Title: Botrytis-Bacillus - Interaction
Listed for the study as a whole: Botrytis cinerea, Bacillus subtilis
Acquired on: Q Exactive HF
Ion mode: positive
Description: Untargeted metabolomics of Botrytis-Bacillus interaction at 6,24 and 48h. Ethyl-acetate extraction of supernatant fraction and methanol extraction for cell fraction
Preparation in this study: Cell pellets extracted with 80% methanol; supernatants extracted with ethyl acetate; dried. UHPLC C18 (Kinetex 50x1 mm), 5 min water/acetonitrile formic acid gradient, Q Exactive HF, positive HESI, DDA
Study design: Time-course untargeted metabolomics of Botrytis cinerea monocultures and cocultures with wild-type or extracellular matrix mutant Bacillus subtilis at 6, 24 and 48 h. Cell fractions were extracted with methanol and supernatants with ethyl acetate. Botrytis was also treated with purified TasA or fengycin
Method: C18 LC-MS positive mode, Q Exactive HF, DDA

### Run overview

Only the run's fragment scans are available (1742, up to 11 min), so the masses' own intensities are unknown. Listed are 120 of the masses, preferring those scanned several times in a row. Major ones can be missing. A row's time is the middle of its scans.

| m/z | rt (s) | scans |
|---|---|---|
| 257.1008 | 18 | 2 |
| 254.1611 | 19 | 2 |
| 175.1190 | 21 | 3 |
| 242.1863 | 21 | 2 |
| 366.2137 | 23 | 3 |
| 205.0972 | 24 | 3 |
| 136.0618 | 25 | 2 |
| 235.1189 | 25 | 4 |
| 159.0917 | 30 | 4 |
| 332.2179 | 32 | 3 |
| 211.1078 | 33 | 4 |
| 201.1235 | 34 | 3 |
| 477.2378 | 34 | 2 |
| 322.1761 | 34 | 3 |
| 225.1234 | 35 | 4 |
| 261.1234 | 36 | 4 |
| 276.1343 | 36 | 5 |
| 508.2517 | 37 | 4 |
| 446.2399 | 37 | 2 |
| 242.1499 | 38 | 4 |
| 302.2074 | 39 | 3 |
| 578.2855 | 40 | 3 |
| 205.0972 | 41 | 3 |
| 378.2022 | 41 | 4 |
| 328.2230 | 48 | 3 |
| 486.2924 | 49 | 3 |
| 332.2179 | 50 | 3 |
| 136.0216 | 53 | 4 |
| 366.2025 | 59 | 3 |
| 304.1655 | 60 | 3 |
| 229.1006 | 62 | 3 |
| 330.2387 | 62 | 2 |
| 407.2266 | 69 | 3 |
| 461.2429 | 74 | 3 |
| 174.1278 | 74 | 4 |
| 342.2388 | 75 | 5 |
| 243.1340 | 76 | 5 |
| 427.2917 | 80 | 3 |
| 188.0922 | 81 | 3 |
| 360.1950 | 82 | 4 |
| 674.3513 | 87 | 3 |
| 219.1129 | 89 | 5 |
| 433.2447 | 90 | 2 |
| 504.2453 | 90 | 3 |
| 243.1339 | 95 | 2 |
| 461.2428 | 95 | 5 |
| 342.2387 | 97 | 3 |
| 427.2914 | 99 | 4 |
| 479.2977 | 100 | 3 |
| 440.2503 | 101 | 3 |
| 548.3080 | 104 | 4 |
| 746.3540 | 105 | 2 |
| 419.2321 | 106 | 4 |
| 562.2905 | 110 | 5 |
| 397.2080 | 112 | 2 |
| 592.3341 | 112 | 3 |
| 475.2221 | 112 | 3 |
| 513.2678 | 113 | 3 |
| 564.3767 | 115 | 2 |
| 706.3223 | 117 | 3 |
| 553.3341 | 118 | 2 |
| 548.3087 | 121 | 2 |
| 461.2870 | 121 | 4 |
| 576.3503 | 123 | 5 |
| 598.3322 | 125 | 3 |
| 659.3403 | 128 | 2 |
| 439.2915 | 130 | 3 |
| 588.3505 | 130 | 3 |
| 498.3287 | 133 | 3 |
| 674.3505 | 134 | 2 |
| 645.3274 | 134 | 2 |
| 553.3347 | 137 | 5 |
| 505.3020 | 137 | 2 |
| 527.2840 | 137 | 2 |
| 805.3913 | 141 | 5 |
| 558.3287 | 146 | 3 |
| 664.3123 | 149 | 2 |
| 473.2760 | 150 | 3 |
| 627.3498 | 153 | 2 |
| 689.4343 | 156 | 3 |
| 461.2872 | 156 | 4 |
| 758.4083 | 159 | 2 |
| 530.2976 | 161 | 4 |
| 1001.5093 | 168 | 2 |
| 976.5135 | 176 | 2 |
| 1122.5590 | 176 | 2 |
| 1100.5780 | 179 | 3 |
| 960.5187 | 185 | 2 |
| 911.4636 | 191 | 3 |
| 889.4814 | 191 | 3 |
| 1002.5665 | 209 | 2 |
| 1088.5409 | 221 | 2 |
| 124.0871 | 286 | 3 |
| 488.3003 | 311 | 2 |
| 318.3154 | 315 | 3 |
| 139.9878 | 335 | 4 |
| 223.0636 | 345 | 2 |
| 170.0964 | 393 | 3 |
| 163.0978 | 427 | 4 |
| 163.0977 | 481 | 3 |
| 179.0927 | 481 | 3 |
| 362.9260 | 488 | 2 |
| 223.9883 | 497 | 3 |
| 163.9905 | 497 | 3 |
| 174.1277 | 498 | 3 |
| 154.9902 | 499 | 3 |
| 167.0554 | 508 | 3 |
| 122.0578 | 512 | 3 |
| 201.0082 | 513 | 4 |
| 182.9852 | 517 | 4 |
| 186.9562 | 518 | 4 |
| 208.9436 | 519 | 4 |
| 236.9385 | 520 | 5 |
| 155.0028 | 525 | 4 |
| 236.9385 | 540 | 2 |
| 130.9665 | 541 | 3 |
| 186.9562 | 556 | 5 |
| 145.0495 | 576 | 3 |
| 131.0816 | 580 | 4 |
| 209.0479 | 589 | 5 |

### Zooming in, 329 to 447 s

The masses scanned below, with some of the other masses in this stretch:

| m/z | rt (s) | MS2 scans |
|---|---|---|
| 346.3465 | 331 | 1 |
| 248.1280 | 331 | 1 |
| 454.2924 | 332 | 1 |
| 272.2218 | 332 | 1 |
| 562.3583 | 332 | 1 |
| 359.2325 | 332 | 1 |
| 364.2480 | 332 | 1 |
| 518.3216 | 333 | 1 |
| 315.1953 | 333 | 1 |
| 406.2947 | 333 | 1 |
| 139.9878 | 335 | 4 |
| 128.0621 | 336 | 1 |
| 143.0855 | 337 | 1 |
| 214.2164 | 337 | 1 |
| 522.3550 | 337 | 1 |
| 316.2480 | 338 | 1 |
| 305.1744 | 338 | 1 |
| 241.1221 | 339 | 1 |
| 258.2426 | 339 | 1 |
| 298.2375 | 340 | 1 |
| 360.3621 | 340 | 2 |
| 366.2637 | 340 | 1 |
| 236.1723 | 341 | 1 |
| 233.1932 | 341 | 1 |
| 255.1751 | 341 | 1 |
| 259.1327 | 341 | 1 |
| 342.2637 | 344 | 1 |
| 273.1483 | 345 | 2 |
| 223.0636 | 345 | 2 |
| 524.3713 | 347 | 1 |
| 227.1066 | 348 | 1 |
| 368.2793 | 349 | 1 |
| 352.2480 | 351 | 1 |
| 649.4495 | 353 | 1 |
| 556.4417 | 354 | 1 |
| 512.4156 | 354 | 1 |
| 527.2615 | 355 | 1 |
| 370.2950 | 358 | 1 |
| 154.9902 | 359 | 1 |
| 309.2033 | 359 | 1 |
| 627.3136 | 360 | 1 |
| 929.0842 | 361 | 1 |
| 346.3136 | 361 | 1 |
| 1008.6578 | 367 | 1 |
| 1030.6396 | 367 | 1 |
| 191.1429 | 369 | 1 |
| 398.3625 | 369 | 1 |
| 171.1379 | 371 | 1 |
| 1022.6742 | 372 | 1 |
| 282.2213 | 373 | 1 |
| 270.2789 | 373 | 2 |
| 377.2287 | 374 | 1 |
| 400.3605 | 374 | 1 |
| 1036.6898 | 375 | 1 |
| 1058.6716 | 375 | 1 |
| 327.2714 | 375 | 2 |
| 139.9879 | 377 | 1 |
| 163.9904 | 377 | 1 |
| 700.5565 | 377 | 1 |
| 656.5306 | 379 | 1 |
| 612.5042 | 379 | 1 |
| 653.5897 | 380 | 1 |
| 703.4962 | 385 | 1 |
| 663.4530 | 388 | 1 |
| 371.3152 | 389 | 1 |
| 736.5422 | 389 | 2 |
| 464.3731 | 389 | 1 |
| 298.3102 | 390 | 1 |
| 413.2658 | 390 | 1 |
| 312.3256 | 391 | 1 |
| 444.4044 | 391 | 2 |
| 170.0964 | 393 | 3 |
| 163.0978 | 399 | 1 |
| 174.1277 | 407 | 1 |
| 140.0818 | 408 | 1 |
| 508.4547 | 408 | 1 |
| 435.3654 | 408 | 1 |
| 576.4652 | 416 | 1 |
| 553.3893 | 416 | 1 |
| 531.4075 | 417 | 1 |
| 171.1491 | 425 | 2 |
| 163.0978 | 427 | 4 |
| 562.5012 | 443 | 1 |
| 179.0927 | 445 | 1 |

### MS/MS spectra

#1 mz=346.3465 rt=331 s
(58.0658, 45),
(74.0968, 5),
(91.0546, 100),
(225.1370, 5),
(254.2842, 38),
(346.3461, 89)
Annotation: [M]+ of C24H44N; probably benzyl-dimethyl-pentadecylazanium, CCCCCCCCCCCCCCC[N+](C)(C)Cc1ccccc1 or a near isomer. Likely class: Benzene and substituted derivatives.
Peak assignments: 58.0658 = C3H8N+ | 74.0968 = C4H12N+ | 91.0546 = C7H7+ | 254.2842 = C17H36N+ (loss of C7H8) | 346.3461 = precursor

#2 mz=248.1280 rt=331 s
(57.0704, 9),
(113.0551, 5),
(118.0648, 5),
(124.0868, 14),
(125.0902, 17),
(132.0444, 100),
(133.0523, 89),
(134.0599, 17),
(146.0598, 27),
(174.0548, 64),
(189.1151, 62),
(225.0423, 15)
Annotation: Likely formula C14H17NO3 ([M+H]+, ion C14H18NO3+).
Peak assignments: 57.0704 = C4H9+ (loss of C10H9NO3) | 118.0648 = C8H8N+ (loss of C6H10O3) | 132.0444 = C8H6NO+ (loss of C6H12O2) | 133.0523 = C8H7NO+• | 134.0599 = C8H8NO+ (loss of C6H10O2) | 146.0598 = C9H8NO+ (loss of C5H10O2) | 174.0548 = C10H8NO2+ (loss of C4H10O) | 189.1151 = C12H15NO+•
Ranked candidates for C14H17NO3 [M+H]+: 2-[1-(2-methylpropyl)indol-4-yl]oxyacetic acid, CC(C)Cn1ccc2c(OCC(=O)O)cccc21 0.05 | tert-butyl 5-methoxy-1H-indole-3-carboxylate, COc1ccc2[nH]cc(C(=O)OC(C)(C)C)c2c1 0.05 | none of these 0.90

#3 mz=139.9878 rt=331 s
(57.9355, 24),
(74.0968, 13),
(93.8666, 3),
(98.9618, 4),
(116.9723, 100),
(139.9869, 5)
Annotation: Reads as inorganic or metal-containing ion.

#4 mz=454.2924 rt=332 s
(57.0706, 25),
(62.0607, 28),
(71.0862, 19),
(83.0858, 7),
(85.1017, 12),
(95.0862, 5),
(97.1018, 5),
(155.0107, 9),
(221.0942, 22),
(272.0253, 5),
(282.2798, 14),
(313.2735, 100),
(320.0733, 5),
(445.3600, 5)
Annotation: Level 3: LPE 16:0 | C21H44NO7P | [M+H]+.
Peak assignments: 57.0706 = C4H9+ | 62.0607 = C2H8NO+ | 71.0862 = C5H11+ | 83.0858 = C6H11+ | 85.1017 = C6H13+ | 95.0862 = C7H11+ | 97.1018 = C7H13+ | 155.0107 = C3H8O5P+ | 221.0942 = C9H18O4P+ | 282.2798 = C18H36NO+ (loss of C3H9O6P) | 313.2735 = C19H37O3+ (loss of C2H8NO4P)

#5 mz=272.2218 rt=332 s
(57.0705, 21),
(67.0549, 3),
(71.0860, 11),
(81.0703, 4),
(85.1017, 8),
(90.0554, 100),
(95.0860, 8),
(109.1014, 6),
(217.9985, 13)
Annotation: Likely formula C15H29NO3 ([M+H]+, ion C15H30NO3+). Likely class: Carboxylic acids and derivatives.
Peak assignments: 57.0705 = C4H9+ | 71.0860 = C5H11+ | 85.1017 = C6H13+ (loss of C9H17NO3) | 90.0554 = C3H8NO2+ (loss of C12H22O) | 95.0860 = C7H11+ (loss of C8H19NO3) | 109.1014 = C8H13+ (loss of C7H17NO3)

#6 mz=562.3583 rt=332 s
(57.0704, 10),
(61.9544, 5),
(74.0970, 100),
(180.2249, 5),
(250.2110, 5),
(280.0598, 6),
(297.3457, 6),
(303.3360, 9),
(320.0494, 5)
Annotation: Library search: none. No confident formula. Small ions: 74.0970 C4H12N+, 57.0704 C4H9+.

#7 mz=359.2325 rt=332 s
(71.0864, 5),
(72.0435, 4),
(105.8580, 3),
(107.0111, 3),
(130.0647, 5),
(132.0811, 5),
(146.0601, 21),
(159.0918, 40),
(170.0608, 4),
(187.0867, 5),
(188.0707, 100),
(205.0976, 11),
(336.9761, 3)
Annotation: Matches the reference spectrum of C10:0 N-Acyl Tryptophan. Formula C21H30N2O3, ion [M+H]+, structure CCCCCCCCCC(=O)NC(Cc1c[nH]c2ccccc12)C(=O)O.
Peak assignments: 130.0647 = C9H8N+ indolylmethyl (quinolinium) | 132.0811 = C9H10N+ from *Cc1c[nH]c2ccccc12 | 146.0601 = C9H8NO+ | 159.0918 = C10H11N2+ tryptophan immonium | 170.0608 = C11H8NO+ (loss of C10H23NO2) | 187.0867 = C11H11N2O+ (loss of C10H20O2) | 188.0707 = C11H10NO2+ from *C(Cc1c[nH]c2ccccc12)C(=O)O | 205.0976 = C11H13N2O2+ from *NC(Cc1c[nH]c2ccccc12)C(=O)O

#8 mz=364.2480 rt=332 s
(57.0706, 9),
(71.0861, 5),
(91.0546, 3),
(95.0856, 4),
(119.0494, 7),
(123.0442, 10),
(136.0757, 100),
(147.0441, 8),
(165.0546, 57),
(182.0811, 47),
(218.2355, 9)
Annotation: Level 2: N-Dodecanoyl-L-Tyrosine | C21H33NO4 | [M+H]+ | CCCCCCCCCCCC(=O)NC(Cc1ccc(O)cc1)C(=O)O Chain, branch and double-bond positions are not determined. Compound class: Carboxylic acids and derivatives.
Peak assignments: 57.0706 = C4H9+ | 71.0861 = C5H11+ | 91.0546 = C7H7+ | 95.0856 = C7H11+ | 119.0494 = C8H7O+ | 123.0442 = C7H7O2+ | 136.0757 = C8H10NO+ | 147.0441 = C9H7O2+ | 165.0546 = C9H9O3+ (loss of C12H25NO) | 182.0811 = C9H12NO3+ (loss of C12H22O)

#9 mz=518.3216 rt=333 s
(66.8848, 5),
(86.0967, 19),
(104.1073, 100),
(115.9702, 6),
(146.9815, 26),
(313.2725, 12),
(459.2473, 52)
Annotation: LPC 16:0, C24H50NO7P, [M+Na]+ (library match). Class: lysophosphatidylcholine.
Peak assignments: 86.0967 = C5H12N+ | 104.1073 = C5H14NO+ | 146.9815 = C2H5NaO4P+

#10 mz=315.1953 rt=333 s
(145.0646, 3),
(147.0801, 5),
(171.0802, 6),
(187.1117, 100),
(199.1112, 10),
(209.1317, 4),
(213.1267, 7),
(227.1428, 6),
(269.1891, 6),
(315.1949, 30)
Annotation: Putatively 1,4a-dimethyl-9-oxo-7-propan-2-yl-3,4,10,10a-tetrahydro-2H-phenanthrene-1-carboxylic acid (C20H26O3, [M+H]+): CC(C)c1ccc2c(c1)C(=O)CC1C(C)(C(=O)O)CCCC21C No standard was run, so an isomer is possible. Compound class: Lipids and lipid-like molecules > Prenol lipids.
Peak assignments: 145.0646 = C10H9O+ (loss of C10H18O2) | 147.0801 = C10H11O+ (loss of C10H16O2) | 171.0802 = C12H11O+ (loss of C8H16O2) | 187.1117 = C13H15O+ (loss of C7H12O2) | 199.1112 = C14H15O+ (loss of C6H12O2) | 227.1428 = C16H19O+ (loss of C4H8O2) | 315.1949 = precursor

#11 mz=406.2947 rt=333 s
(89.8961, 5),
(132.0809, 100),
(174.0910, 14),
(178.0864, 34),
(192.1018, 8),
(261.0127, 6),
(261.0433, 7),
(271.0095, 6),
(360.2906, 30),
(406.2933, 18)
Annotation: [M+H]+ of C24H39NO4; a weak lead is 2-[(3-dodecoxy-3-oxopropyl)amino]-3-phenylpropanoic acid, CCCCCCCCCCCCOC(=O)CCNC(Cc1ccccc1)C(=O)O or something close to it. Likely class: Carboxylic acids and derivatives.
Peak assignments: 132.0809 = C9H10N+ | 174.0910 = C11H12NO+ | 178.0864 = C10H12NO2+ | 192.1018 = C11H14NO2+ | 360.2906 = C23H38NO2+ (loss of CH2O2) | 406.2933 = precursor

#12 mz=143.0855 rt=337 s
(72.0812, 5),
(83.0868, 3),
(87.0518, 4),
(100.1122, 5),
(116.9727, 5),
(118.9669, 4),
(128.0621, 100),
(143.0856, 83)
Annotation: The ion is C11H11+. This scan alone may not settle the call.
Peak assignments: 128.0621 = C10H8+• | 143.0856 = precursor

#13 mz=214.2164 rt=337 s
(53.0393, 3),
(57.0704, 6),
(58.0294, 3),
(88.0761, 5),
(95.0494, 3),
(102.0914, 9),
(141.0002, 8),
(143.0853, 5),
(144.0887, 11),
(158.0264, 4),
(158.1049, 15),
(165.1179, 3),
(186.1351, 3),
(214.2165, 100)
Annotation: The ion is C13H28NO+. This scan alone may not settle the call.

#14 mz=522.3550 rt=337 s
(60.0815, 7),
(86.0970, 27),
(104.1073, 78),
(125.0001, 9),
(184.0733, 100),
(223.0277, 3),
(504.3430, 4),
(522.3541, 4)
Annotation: Lipid: LPC 18:1 (C26H52NO7P, [M+H]+).
Peak assignments: 60.0815 = C3H10N+ | 86.0970 = C5H12N+ | 104.1073 = C5H14NO+ | 125.0001 = C2H6O4P+ | 184.0733 = C5H15NO4P+ | 522.3541 = precursor

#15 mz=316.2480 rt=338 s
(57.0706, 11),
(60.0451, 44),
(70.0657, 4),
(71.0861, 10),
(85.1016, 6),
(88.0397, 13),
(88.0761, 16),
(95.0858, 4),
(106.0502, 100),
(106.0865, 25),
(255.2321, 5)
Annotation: Level 2: C17H33NO4 | [M+H]+ | CCCCCCCCCCCCCC(=O)NC(CO)C(=O)O Branching and double-bond position are not determined by this spectrum.
Peak assignments: 57.0706 = C4H9+ | 60.0451 = C2H6NO+ | 71.0861 = C5H11+ | 85.1016 = C6H13+ | 88.0397 = C3H6NO2+ | 88.0761 = C4H10NO+ | 95.0858 = C7H11+ | 106.0502 = C3H8NO3+ | 106.0865 = C4H12NO2+

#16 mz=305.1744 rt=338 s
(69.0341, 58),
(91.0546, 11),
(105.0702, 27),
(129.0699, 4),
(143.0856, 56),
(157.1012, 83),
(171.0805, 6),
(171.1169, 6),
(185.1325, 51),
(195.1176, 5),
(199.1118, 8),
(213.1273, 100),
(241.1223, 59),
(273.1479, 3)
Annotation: The ion is C18H25O4+.
Peak assignments: 69.0341 = C4H5O+ | 91.0546 = C7H7+ | 105.0702 = C8H9+ | 129.0699 = C10H9+ (loss of C8H16O4) | 143.0856 = C11H11+ (loss of C7H14O4) | 157.1012 = C12H13+ (loss of C6H12O4) | 171.0805 = C12H11O+ (loss of C6H14O3) | 171.1169 = C13H15+ (loss of C5H10O4) | 185.1325 = C14H17+ (loss of C4H8O4) | 195.1176 = C15H15+ | 199.1118 = C14H15O+ (loss of C4H10O3) | 213.1273 = C15H17O+ (loss of C3H8O3) | 241.1223 = C16H17O2+

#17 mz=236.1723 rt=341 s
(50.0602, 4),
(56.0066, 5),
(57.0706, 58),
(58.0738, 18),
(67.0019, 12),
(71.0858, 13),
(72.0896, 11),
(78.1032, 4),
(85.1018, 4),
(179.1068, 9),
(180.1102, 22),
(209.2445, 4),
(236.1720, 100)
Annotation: Likely formula C15H22O2 ([M+H]+, ion C15H23O2+). What was isolated is the M+1 isotope of that ion.

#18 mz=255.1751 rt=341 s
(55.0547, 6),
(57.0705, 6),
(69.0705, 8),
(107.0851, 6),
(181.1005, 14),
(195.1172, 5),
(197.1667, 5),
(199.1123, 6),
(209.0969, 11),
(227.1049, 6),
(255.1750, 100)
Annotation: The ion is C13H28NaOS+. Another ion of the same compound would help confirm this.

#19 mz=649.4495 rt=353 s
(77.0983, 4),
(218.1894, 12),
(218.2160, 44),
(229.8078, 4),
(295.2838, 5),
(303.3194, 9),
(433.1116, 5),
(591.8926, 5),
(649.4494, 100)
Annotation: The ion is C32H66NaO11+. Another ion of the same compound would help confirm this.

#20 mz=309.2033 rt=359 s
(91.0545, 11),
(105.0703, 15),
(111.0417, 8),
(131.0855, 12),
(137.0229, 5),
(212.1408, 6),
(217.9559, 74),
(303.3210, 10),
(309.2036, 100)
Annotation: Tentative composition C16H30NaO4+. This scan alone may not settle the call.

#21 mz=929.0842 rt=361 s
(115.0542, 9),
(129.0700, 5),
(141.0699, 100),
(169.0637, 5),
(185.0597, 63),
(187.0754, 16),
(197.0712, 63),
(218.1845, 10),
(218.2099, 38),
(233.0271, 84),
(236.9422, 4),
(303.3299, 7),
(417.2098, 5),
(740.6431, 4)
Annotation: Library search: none. No confident formula. Small ions: 141.0699 C11H9+, 115.0542 C9H7+.

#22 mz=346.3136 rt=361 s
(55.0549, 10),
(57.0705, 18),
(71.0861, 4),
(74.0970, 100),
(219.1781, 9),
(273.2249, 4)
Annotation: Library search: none. Tentative formulas, best first: C20H44NOS+ 0.15. Small ions: 74.0970 C4H12N+.

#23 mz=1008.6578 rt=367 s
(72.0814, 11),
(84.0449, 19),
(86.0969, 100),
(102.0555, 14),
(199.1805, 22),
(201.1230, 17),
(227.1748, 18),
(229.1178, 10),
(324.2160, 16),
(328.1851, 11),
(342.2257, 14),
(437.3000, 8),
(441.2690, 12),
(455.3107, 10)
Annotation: Likely formula C51H89N7O13 ([M+H]+, ion C51H90N7O13+). Likely class: Peptidomimetics.
Peak assignments: 72.0814 = C4H10N+ | 84.0449 = C4H6NO+ | 86.0969 = C5H12N+ | 102.0555 = C4H8NO2+ | 199.1805 = C11H23N2O+ | 201.1230 = C9H17N2O3+ | 229.1178 = C10H17N2O4+ | 324.2160 = C16H28N4O3+• | 342.2257 = C14H28N7O3+

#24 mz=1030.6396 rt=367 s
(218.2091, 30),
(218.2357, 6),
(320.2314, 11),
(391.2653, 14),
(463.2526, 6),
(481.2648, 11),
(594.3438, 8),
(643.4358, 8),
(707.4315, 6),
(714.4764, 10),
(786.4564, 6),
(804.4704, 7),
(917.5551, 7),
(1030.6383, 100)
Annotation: Elutes with scan 23, and the two masses fit one molecule, C51H89N7O13, as [M+H]+ there and [M+Na]+ here. The ion is then C51H89N7NaO13+.
Peak assignments: 218.2091 = C8H24N7+ | 320.2314 = C16H31N3NaO2+ | 391.2653 = C14H36N6NaO5+ | 786.4564 = C42H64N3O11+ | 1030.6383 = precursor
Ranked candidates for C51H89N7O13 [M+Na]+: CCC(C)C1NC(=O)C(CC(C)C)NC(=O)C(CC(=O)O)NC(=O)C(C(C)C)NC(=O)C(CC(C)C)NC(=O)C(CC(C)C)NC(=O)C(CCC(=O)O)NC(=O)CC(CCCCCCCC(C)C)OC1=O 0.13 | Surfactin A, CC(C)CCCCCCCC1CC(=O)NC(CCC(=O)O)C(=O)NC(CC(C)C)C(=O)NC(CC(C)C)C(=O)NC(C(C)C)C(=O)NC(CC(=O)O)C(=O)NC(CC(C)C)C(=O)NC(CC(C)C)C(=O)O1 0.10 | Gageostatin C, CCC(C)CC(C)CCCC=CC(=O)NC(CCC(=O)O)C(=O)NC(CC(C)C)C(=O)NC(CC(C)C)C(=O)NC(C(=O)NC(CC(=O)O)C(=O)NC(CC(C)C)C(=O)NC(CC(C)C)C(=O)O)C(C)C 0.08 | CCC(C)CCCCCCC1CC(=O)NC(CCC(=O)O)C(=O)NC(CC(C)C)C(=O)NC(CC(C)C)C(=O)NC(C(C)C)C(=O)NC(CC(=O)O)C(=O)NC(CC(C)C)C(=O)NC(CC(C)C)C(=O)O1 0.08 | CCC(C)CCCCCCC1CC(=O)NC(CCC(=O)O)C(=O)NC(CC(C)C)C(=O)NC(CC(C)C)C(=O)NC(C(C)C)C(=O)NC(CC(=O)O)C(=O)NC(CC(C)C)C(=O)NC(C(C)CC)C(=O)O1 0.04 | none of these 0.57

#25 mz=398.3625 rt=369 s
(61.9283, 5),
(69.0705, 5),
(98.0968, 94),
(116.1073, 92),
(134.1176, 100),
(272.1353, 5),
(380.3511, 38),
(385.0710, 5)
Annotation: Tentatively the lipid FA 18:1 amide of diisopropanolamine (C24H47NO3, [M+H]+).
Peak assignments: 69.0705 = C5H9+ | 98.0968 = C6H12N+ | 116.1073 = C6H14NO+ | 134.1176 = C6H16NO2+

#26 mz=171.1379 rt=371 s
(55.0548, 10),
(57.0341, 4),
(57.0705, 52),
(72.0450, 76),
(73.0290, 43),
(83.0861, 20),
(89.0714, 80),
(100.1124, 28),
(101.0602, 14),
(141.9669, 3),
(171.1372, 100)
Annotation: Likely formula C10H18O2 ([M+H]+, ion C10H19O2+).

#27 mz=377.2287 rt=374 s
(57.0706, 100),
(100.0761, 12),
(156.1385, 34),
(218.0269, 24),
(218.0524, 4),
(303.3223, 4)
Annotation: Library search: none. No confident formula. Small ions: 156.1385 C9H18NO+, 100.0761 C5H10NO+.

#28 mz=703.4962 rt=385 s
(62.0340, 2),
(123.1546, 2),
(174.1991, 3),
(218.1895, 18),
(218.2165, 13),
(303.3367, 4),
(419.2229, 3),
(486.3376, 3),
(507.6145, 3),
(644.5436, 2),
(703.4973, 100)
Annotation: The ion is C36H72NaO11+. Another ion of the same compound would help confirm this.

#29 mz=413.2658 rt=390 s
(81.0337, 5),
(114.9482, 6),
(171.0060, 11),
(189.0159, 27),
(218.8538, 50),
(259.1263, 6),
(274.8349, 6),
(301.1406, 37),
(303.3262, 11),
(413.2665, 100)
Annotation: The ion is C24H38NaO4+.

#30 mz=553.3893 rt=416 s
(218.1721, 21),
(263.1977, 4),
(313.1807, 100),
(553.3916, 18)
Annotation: [M+Na]+ of C30H58O5S; probably CCCCCCCCCCCCOC(=O)CCSCCC(=O)OCCCCCCC(O)CCCCC or a near isomer. Likely class: Carboxylic acids and derivatives. Another ion of the same compound would help confirm this.
Peak assignments: 313.1807 = C15H30NaO3S+ | 553.3916 = precursor

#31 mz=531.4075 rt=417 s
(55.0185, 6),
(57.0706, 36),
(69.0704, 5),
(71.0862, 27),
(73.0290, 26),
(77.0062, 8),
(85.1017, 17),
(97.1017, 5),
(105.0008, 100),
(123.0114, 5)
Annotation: Comes out with scan 30, and the two masses fit one molecule, C30H58O5S, as [M+Na]+ there and [M+H]+ here. [M+H]+ of C30H58O5S; probably CCCCCCCCCCCCOC(=O)CCSCCC(=O)OCCCCCCC(O)CCCCC or a near isomer. Likely class: Carboxylic acids and derivatives.
Peak assignments: 55.0185 = C3H3O+ | 57.0706 = C4H9+ | 69.0704 = C5H9+ | 71.0862 = C5H11+ | 73.0290 = C3H5O2+ | 77.0062 = C2H5OS+ | 85.1017 = C6H13+ | 97.1017 = C7H13+ | 105.0008 = C3H5O2S+ | 123.0114 = C3H7O3S+

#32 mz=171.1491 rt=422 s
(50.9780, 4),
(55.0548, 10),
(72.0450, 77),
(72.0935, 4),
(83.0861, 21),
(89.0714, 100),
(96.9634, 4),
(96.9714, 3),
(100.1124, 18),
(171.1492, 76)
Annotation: Likely formula C9H18N2O ([M+H]+, ion C9H19N2O+).
Peak assignments: 55.0548 = C4H7+ (loss of C5H12N2O) | 72.0450 = C3H6NO+ (loss of C6H13N) | 83.0861 = C6H11+ (loss of C3H8N2O) | 89.0714 = C3H9N2O+ (loss of C6H10) | 100.1124 = C6H14N+ (loss of C3H5NO) | 171.1492 = precursor
Ranked candidates for C9H18N2O [M+H]+: 3-Cyclohexyl-1,1-dimethylurea, CN(C)C(=O)NC1CCCCC1 0.28 | none of these 0.72

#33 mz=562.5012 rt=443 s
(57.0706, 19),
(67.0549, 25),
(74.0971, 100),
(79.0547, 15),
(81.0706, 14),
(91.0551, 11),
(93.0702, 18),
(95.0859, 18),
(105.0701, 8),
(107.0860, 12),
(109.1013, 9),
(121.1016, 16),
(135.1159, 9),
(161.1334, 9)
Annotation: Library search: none. No confident formula. Small ions: 121.1016 C9H13+, 109.1013 C8H13+, 107.0860 C8H11+, 105.0701 C8H9+, 95.0859 C7H11+, 93.0702 C7H9+, 79.0547 C6H7+, 74.0971 C4H12N+, 67.0549 C5H7+.

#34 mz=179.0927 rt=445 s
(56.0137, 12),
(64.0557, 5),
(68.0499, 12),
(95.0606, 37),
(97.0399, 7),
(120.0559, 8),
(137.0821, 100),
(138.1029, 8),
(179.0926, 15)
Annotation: Likely formula C8H10N4O ([M+H]+, ion C8H11N4O+).
Peak assignments: 56.0137 = C2H2NO+ (loss of C6H9N3) | 68.0499 = C4H6N+ (loss of C4H5N3O) | 95.0606 = C5H7N2+ (loss of C3H4N2O) | 97.0399 = C4H5N2O+ (loss of C4H6N2) | 120.0559 = C6H6N3+ (loss of C2H5NO) | 137.0821 = C6H9N4+ (loss of C2H2O) | 179.0926 = precursor

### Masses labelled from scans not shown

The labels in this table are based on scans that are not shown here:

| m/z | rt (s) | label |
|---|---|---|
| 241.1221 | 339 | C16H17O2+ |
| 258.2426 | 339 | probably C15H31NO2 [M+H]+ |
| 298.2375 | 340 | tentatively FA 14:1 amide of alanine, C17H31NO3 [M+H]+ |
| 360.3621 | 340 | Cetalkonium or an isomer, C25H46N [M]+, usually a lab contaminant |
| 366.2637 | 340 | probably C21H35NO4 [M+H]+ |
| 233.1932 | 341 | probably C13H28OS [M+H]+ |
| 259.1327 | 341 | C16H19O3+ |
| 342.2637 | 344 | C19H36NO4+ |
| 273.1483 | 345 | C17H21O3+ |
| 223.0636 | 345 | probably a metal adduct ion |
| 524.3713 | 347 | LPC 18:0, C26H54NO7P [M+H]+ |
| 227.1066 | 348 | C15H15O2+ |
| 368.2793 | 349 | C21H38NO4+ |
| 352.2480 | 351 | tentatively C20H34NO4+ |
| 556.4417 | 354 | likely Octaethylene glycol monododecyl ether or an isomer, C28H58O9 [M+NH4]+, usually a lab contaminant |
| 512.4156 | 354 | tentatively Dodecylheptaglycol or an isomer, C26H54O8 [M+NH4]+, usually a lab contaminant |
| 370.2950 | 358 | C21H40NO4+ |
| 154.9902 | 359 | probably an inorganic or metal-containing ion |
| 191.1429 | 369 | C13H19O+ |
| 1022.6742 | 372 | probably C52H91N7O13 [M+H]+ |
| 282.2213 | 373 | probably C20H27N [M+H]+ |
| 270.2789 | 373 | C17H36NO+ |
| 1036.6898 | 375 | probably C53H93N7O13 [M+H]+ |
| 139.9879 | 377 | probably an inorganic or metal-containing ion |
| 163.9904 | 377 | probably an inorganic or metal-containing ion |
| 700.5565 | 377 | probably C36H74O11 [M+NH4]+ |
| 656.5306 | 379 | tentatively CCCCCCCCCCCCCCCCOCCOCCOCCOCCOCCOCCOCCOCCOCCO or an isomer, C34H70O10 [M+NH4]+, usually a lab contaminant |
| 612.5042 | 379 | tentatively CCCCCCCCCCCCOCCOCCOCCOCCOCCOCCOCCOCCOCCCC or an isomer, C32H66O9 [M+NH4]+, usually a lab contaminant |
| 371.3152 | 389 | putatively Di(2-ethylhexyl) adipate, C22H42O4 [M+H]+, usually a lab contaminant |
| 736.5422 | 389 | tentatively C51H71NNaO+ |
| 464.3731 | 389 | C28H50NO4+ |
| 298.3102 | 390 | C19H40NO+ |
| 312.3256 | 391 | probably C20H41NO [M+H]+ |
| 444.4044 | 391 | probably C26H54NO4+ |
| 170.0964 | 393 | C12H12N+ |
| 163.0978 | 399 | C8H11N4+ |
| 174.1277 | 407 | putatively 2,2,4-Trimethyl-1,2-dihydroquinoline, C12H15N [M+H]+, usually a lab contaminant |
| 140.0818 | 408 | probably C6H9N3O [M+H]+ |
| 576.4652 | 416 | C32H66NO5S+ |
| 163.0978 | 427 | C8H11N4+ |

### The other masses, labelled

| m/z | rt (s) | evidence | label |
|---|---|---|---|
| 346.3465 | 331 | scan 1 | likely benzyl-dimethyl-pentadecylazanium or an isomer, C24H44N [M]+, usually a lab contaminant |
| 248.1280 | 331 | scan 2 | probably C14H17NO3 [M+H]+ |
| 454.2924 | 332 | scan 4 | LPE 16:0, C21H44NO7P [M+H]+ |
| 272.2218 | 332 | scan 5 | probably C15H29NO3 [M+H]+ |
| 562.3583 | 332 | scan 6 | unknown |
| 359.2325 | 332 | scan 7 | putatively C10:0 N-Acyl Tryptophan, C21H30N2O3 [M+H]+ |
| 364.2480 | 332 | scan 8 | putatively N-Dodecanoyl-L-Tyrosine or an isomer, C21H33NO4 [M+H]+ |
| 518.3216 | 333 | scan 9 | putatively LPC 16:0, C24H50NO7P [M+Na]+ |
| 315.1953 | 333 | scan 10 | putatively 1,4a-dimethyl-9-oxo-7-propan-2-yl-3,4,10,10a-tetrahydro-2H-phenanthrene-1-carboxylic acid, C20H26O3 [M+H]+ |
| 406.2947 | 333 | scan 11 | tentatively 2-[(3-dodecoxy-3-oxopropyl)amino]-3-phenylpropanoic acid or an isomer, C24H39NO4 [M+H]+ |
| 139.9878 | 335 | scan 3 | probably an inorganic or metal-containing ion |
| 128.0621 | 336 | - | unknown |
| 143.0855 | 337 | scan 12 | probably C11H11+ |
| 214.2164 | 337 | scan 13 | probably C13H28NO+ |
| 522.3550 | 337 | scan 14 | LPC 18:1, C26H52NO7P [M+H]+ |
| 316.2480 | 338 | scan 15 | putatively CCCCCCCCCCCCCC(=O)NC(CO)C(=O)O or an isomer, C17H33NO4 [M+H]+ |
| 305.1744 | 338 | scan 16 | C18H25O4+ |
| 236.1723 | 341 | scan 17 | perhaps an isotope peak of C15H23O2+ |
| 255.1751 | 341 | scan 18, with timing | probably [M+Na]+ of the molecule that gives 233.1932 (C13H28OS) |
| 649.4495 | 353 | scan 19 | probably C32H66NaO11+ |
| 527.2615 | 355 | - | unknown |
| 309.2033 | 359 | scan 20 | tentatively C16H30NaO4+ |
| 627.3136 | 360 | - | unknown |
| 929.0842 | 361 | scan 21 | unknown |
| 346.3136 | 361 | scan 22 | unknown |
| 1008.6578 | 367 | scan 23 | probably C51H89N7O13 [M+H]+ |
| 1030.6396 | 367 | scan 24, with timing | probably [M+Na]+ of the molecule that gives 1008.6578 (C51H89N7O13) |
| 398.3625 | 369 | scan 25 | tentatively FA 18:1 amide of diisopropanolamine, C24H47NO3 [M+H]+, usually a lab contaminant |
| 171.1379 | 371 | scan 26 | probably C10H18O2 [M+H]+ |
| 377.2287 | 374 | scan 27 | unknown |
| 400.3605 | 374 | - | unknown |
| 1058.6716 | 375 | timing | probably [M+Na]+ of the molecule that gives 1036.6898 (C53H93N7O13) |
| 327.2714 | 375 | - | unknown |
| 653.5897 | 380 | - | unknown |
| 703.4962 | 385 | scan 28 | probably C36H72NaO11+ |
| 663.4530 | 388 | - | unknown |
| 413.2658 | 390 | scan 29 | probably C24H38NaO4+ |
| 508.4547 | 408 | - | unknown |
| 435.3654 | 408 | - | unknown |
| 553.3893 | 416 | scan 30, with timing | probably [M+Na]+ of the molecule that gives 531.4075 (likely CCCCCCCCCCCCOC(=O)CCSCCC(=O)OCCCCCCC(O)CCCCC or an isomer), usually a lab contaminant |
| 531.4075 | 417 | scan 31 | likely CCCCCCCCCCCCOC(=O)CCSCCC(=O)OCCCCCCC(O)CCCCC or an isomer, C30H58O5S [M+H]+, usually a lab contaminant |
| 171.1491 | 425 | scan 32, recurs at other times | probably C9H18N2O [M+H]+ (perhaps background, or a peak's tail) |
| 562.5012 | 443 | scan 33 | unknown |
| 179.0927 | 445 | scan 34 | probably C8H10N4O [M+H]+ |

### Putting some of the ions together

- At 341 s, 2 masses probably come from one molecule, C13H28OS: 233.1932 [M+H]+ and 255.1751 [M+Na]+.
- At 367 s, 2 masses probably come from one molecule, C51H89N7O13: 1008.6578 [M+H]+ and 1030.6396 [M+Na]+.
- At 375 s, 2 masses probably come from one molecule, C53H93N7O13: 1036.6898 [M+H]+ and 1058.6716 [M+Na]+.
- At 417 s, 2 masses probably come from one molecule, likely CCCCCCCCCCCCOC(=O)CCSCCC(=O)OCCCCCCC(O)CCCCC or an isomer (C30H58O5S), usually a lab contaminant: 531.4075 [M+H]+ and 553.3893 [M+Na]+.